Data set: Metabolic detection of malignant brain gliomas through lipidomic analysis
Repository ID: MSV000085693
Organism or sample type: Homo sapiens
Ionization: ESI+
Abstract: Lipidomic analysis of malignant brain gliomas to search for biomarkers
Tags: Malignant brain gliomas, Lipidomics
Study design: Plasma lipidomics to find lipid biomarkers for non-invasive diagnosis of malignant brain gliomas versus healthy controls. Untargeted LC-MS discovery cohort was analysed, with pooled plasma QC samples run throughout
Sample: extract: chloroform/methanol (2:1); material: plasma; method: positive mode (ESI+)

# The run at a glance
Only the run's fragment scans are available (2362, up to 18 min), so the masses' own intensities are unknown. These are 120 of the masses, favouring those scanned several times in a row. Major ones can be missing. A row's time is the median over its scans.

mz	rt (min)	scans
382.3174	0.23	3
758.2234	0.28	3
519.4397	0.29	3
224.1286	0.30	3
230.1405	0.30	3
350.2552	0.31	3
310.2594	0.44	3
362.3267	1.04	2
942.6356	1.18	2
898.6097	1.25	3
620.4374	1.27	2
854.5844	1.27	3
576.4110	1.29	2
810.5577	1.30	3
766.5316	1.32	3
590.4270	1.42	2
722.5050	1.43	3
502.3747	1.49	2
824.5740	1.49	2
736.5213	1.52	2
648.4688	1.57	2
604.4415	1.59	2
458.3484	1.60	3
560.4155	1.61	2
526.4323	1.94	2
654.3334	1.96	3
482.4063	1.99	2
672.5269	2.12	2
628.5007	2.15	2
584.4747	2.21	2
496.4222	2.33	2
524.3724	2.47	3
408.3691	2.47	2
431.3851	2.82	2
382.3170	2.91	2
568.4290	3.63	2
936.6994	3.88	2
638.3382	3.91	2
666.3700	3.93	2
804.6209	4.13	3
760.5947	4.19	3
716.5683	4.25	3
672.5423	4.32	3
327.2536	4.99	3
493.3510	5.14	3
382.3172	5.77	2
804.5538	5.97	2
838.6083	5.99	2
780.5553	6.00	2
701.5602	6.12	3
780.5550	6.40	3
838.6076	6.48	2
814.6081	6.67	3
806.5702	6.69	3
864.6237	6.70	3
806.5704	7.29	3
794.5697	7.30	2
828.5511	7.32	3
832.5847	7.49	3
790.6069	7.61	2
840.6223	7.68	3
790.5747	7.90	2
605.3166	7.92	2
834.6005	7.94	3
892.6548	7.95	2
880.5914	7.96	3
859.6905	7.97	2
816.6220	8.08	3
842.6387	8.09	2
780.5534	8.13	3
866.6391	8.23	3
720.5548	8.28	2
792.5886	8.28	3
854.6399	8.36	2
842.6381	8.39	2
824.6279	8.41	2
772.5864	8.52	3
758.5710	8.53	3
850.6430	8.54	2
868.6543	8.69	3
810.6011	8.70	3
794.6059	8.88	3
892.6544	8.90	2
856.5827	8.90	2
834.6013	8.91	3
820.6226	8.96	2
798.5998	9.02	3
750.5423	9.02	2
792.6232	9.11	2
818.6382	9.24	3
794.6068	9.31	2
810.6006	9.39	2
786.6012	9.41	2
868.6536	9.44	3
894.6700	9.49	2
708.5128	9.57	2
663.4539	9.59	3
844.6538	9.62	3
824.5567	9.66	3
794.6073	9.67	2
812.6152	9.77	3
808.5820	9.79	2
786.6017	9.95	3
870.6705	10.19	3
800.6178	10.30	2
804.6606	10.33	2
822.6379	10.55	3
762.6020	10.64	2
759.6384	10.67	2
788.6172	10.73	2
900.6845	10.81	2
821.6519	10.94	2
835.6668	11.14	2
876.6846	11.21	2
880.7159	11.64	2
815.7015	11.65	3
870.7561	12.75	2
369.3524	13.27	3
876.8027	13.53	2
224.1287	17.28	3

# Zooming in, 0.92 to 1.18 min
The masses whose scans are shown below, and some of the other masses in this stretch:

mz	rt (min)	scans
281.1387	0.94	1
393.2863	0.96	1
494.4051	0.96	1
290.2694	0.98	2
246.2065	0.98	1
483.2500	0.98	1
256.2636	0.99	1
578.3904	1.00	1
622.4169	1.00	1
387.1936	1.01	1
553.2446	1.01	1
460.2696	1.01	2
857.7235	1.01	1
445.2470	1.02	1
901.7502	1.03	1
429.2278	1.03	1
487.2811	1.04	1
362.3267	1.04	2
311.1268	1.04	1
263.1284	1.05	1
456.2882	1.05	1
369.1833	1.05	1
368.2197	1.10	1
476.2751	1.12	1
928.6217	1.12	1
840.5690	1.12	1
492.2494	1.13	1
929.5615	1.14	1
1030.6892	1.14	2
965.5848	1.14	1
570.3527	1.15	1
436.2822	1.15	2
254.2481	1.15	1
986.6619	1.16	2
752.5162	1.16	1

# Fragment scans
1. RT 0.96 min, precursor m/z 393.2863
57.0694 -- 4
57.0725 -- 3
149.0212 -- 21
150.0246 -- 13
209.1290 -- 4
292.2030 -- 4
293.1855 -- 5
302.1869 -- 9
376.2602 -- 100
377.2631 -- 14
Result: Ion formula probably C21H37N4O3+. This ion alone may not settle the call.
Annotated peaks: 57.0694 = C4H9+; 376.2602 = C21H34N3O3+ (NH3 lost)

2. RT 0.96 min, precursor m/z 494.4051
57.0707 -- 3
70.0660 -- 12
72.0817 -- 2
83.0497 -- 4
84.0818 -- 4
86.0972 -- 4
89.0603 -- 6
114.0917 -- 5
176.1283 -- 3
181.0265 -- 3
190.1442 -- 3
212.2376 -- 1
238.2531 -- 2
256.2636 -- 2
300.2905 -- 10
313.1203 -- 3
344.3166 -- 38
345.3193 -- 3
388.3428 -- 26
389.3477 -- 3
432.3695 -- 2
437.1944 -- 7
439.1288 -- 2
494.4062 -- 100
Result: Ion formula probably C26H56NO7+.
Ranked candidates for C26H55NO7 [M+H]+: CCCCCCCCCCCCN(CCOCCOCCO)CCOCCOCCOCCO (in silico) 0.22; something else 0.78
Annotated peaks: 57.0707 = C4H9+; 70.0660 = C4H8N+; 72.0817 = C4H10N+; 83.0497 = C5H7O+; 84.0818 = C5H10N+; 86.0972 = C5H12N+; 114.0917 = C6H12NO+; 176.1283 = C8H18NO3+; 190.1442 = C9H20NO3+; 238.2531 = C16H32N+; 300.2905 = C18H38NO2+; 344.3166 = C20H42NO3+; 388.3428 = C22H46NO4+; 432.3695 = C24H50NO5+ (C2H6O2 lost); 494.4062 = C26H56NO7+ precursor

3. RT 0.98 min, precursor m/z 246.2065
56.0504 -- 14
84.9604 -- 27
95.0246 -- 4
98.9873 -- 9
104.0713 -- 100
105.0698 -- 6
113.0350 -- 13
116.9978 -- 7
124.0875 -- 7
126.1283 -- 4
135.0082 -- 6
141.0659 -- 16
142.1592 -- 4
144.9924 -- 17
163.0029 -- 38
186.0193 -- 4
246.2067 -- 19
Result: Fragments with one fitting formula: 104.0713 C4H10NO2+, 56.0504 C3H6N+. Formula: undetermined. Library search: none.

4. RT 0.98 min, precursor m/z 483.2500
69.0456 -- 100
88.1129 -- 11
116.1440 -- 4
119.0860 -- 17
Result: Ion formula probably C25H40O7P+. This ion alone may not settle the call.

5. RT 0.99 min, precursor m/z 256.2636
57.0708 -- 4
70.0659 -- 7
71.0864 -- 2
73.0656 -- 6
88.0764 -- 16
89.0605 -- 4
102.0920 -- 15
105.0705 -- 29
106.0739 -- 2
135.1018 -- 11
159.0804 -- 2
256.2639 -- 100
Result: The ion is C16H34NO+.
Annotated peaks: 57.0708 = C4H9+; 70.0659 = C4H8N+; 71.0864 = C5H11+; 73.0656 = C4H9O+; 88.0764 = C4H10NO+; 102.0920 = C5H12NO+; 256.2639 = C16H34NO+ precursor

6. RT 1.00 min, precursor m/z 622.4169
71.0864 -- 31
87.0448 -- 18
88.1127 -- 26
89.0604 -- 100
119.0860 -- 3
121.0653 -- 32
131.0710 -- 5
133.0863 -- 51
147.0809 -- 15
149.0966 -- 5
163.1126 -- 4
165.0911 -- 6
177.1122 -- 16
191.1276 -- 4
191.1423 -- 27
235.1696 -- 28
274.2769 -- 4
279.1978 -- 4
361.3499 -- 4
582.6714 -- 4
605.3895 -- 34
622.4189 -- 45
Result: Ion formula probably C31H60NO11+.
Annotated peaks: 71.0864 = C5H11+; 87.0448 = C4H7O2+; 89.0604 = C4H9O2+; 121.0653 = C8H9O+; 131.0710 = C6H11O3+; 133.0863 = C6H13O3+; 147.0809 = C10H11O+; 149.0966 = C10H13O+; 165.0911 = C10H13O2+; 177.1122 = C8H17O4+; 235.1696 = C15H23O2+; 361.3499 = C25H45O+; 622.4189 = C31H60NO11+ precursor

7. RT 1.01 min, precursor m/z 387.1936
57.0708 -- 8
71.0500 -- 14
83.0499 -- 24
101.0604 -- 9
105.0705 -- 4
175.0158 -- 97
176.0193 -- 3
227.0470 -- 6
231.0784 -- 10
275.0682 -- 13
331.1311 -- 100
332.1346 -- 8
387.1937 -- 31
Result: Ion formula probably C21H27N2O5+.
Annotated peaks: 57.0708 = C4H9+; 71.0500 = C4H7O+; 83.0499 = C5H7O+; 101.0604 = C5H9O2+; 105.0705 = C8H9+; 227.0470 = C12H7N2O3+; 231.0784 = C12H11N2O3+; 275.0682 = C13H11N2O5+; 331.1311 = C17H19N2O5+ (C4H8 lost); 387.1937 = C21H27N2O5+ precursor

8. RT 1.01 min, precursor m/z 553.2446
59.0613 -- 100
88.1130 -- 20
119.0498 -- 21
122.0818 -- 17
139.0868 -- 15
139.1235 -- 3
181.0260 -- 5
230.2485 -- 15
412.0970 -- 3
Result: Fragments with one fitting formula: 122.0818 C4H12NO3+, 88.1130 C5H14N+, 59.0613 C2H7N2+. Formula: undetermined. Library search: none.

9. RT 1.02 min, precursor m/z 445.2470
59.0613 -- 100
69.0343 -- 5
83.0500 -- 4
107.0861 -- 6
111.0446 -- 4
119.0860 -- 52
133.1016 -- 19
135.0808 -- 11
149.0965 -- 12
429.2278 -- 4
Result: Fragments with one fitting formula: 133.1016 C10H13+, 119.0860 C9H11+, 107.0861 C8H11+, 69.0343 C4H5O+, 59.0613 C2H7N2+. Formula: undetermined. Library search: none.

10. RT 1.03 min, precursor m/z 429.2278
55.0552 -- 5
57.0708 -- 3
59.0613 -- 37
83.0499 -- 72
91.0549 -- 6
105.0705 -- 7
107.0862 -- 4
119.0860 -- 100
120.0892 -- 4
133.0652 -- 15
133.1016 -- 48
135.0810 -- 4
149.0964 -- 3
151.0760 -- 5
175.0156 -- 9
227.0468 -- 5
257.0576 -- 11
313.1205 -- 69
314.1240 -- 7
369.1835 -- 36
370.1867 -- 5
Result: C25H33O6+; most likely C25H32O6 as [M+H]+. No structure assigned.
Ranked candidates for C25H32O6 [M+H]+: Cc1ccc(C2OC3COC(c4ccc(C(C)C)cc4)OC3C(C(O)CO)O2)cc1C 0.10; something else 0.90
Annotated peaks: 55.0552 = C4H7+; 83.0499 = C5H7O+; 91.0549 = C7H7+; 105.0705 = C8H9+; 119.0860 = C9H11+; 133.0652 = C9H9O+; 133.1016 = C10H13+; 151.0760 = C9H11O2+

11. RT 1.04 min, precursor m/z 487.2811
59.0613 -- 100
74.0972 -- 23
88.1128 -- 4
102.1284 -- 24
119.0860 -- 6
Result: Candidate ion formulas, none certain: C27H39N2O6+, score 0.63. Assuming C27H39N2O6+: assigned product ions: 119.0860 C9H11+, 102.1284 C6H16N+, 88.1128 C5H14N+, 74.0972 C4H12N+, 59.0613 C2H7N2+. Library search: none.

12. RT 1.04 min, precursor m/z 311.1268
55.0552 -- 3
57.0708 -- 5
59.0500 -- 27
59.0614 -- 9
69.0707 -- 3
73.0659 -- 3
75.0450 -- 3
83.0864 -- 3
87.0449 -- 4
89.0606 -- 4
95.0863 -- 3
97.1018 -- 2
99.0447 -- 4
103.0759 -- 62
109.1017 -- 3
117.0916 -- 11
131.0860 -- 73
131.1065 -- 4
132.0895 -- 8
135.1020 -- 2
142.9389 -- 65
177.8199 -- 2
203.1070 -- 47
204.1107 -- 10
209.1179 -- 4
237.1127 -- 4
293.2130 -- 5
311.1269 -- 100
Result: Fragments with one fitting formula: 131.0860 C10H11+, 117.0916 C6H13O2+, 103.0759 C5H11O2+, 99.0447 C5H7O2+, 89.0606 C4H9O2+, 87.0449 C4H7O2+, 59.0614 C2H7N2+, 59.0500 C3H7O+, 57.0708 C4H9+. Formula: undetermined. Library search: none.

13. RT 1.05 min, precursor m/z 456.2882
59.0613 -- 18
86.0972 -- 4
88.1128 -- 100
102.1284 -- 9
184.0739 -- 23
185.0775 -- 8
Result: Fragments with one fitting formula: 102.1284 C6H16N+, 88.1128 C5H14N+, 59.0613 C2H7N2+. Formula: undetermined. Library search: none.

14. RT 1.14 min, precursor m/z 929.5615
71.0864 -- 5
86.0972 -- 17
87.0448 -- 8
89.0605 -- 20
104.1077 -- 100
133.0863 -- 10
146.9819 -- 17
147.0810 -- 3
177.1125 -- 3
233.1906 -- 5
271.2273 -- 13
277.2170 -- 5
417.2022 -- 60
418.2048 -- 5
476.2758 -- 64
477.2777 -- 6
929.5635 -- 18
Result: Ion formula probably C42H88N2NaO14P2+.
Annotated peaks: 71.0864 = C5H11+; 86.0972 = C5H12N+; 87.0448 = C4H7O2+; 89.0605 = C4H9O2+; 104.1077 = C5H14NO+; 133.0863 = C6H13O3+; 146.9819 = C2H5NaO4P+; 233.1906 = C16H25O+; 271.2273 = C16H31O3+; 277.2170 = C18H29O2+; 929.5635 = C42H88N2NaO14P2+ precursor

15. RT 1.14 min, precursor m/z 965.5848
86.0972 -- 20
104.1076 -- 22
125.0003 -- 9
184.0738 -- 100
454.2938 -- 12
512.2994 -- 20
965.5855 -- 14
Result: Fragments with one fitting formula: 104.1076 C5H14NO+, 86.0972 C5H12N+. Formula: undetermined. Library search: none.

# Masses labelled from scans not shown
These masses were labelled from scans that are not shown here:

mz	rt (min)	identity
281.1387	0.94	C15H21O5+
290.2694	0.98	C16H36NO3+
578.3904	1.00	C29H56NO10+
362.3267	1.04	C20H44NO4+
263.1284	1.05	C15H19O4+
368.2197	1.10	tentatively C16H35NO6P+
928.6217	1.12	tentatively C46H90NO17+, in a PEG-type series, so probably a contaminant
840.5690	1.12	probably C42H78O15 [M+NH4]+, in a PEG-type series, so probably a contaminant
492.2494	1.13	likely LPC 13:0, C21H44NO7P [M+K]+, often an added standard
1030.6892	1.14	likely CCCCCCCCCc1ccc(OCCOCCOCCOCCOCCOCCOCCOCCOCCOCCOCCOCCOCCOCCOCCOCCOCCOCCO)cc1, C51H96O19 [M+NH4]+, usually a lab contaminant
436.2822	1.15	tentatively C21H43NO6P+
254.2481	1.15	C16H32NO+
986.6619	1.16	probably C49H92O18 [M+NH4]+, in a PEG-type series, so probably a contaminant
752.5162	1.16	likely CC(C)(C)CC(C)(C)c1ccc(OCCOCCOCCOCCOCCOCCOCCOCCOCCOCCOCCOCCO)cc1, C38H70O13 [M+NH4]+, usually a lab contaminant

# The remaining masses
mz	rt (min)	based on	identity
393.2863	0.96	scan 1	tentatively C21H37N4O3+
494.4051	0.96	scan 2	tentatively C26H56NO7+
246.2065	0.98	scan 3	no label
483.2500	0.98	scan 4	tentatively C25H40O7P+
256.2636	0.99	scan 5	C16H34NO+
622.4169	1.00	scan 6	tentatively C31H60NO11+
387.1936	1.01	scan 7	tentatively C21H27N2O5+
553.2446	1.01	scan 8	no label
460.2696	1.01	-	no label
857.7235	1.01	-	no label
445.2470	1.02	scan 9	no label
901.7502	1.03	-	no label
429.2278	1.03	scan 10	probably C25H32O6 [M+H]+
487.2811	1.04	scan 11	no label
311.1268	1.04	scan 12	no label
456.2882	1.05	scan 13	no label
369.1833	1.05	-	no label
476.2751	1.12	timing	probably [M+Na]+ of the molecule that gives 492.2494 (likely LPC 13:0), often an added standard
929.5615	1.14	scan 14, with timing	probably [2M+Na]+ of the molecule that gives 492.2494 (likely LPC 13:0), often an added standard
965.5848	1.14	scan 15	no label
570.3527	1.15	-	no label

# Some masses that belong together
- At 1.13 min, 3 masses probably come from one molecule, likely LPC 13:0 (C21H44NO7P), often an added standard: 492.2494 [M+K]+, 476.2751 [M+Na]+ and 929.5615 [2M+Na]+.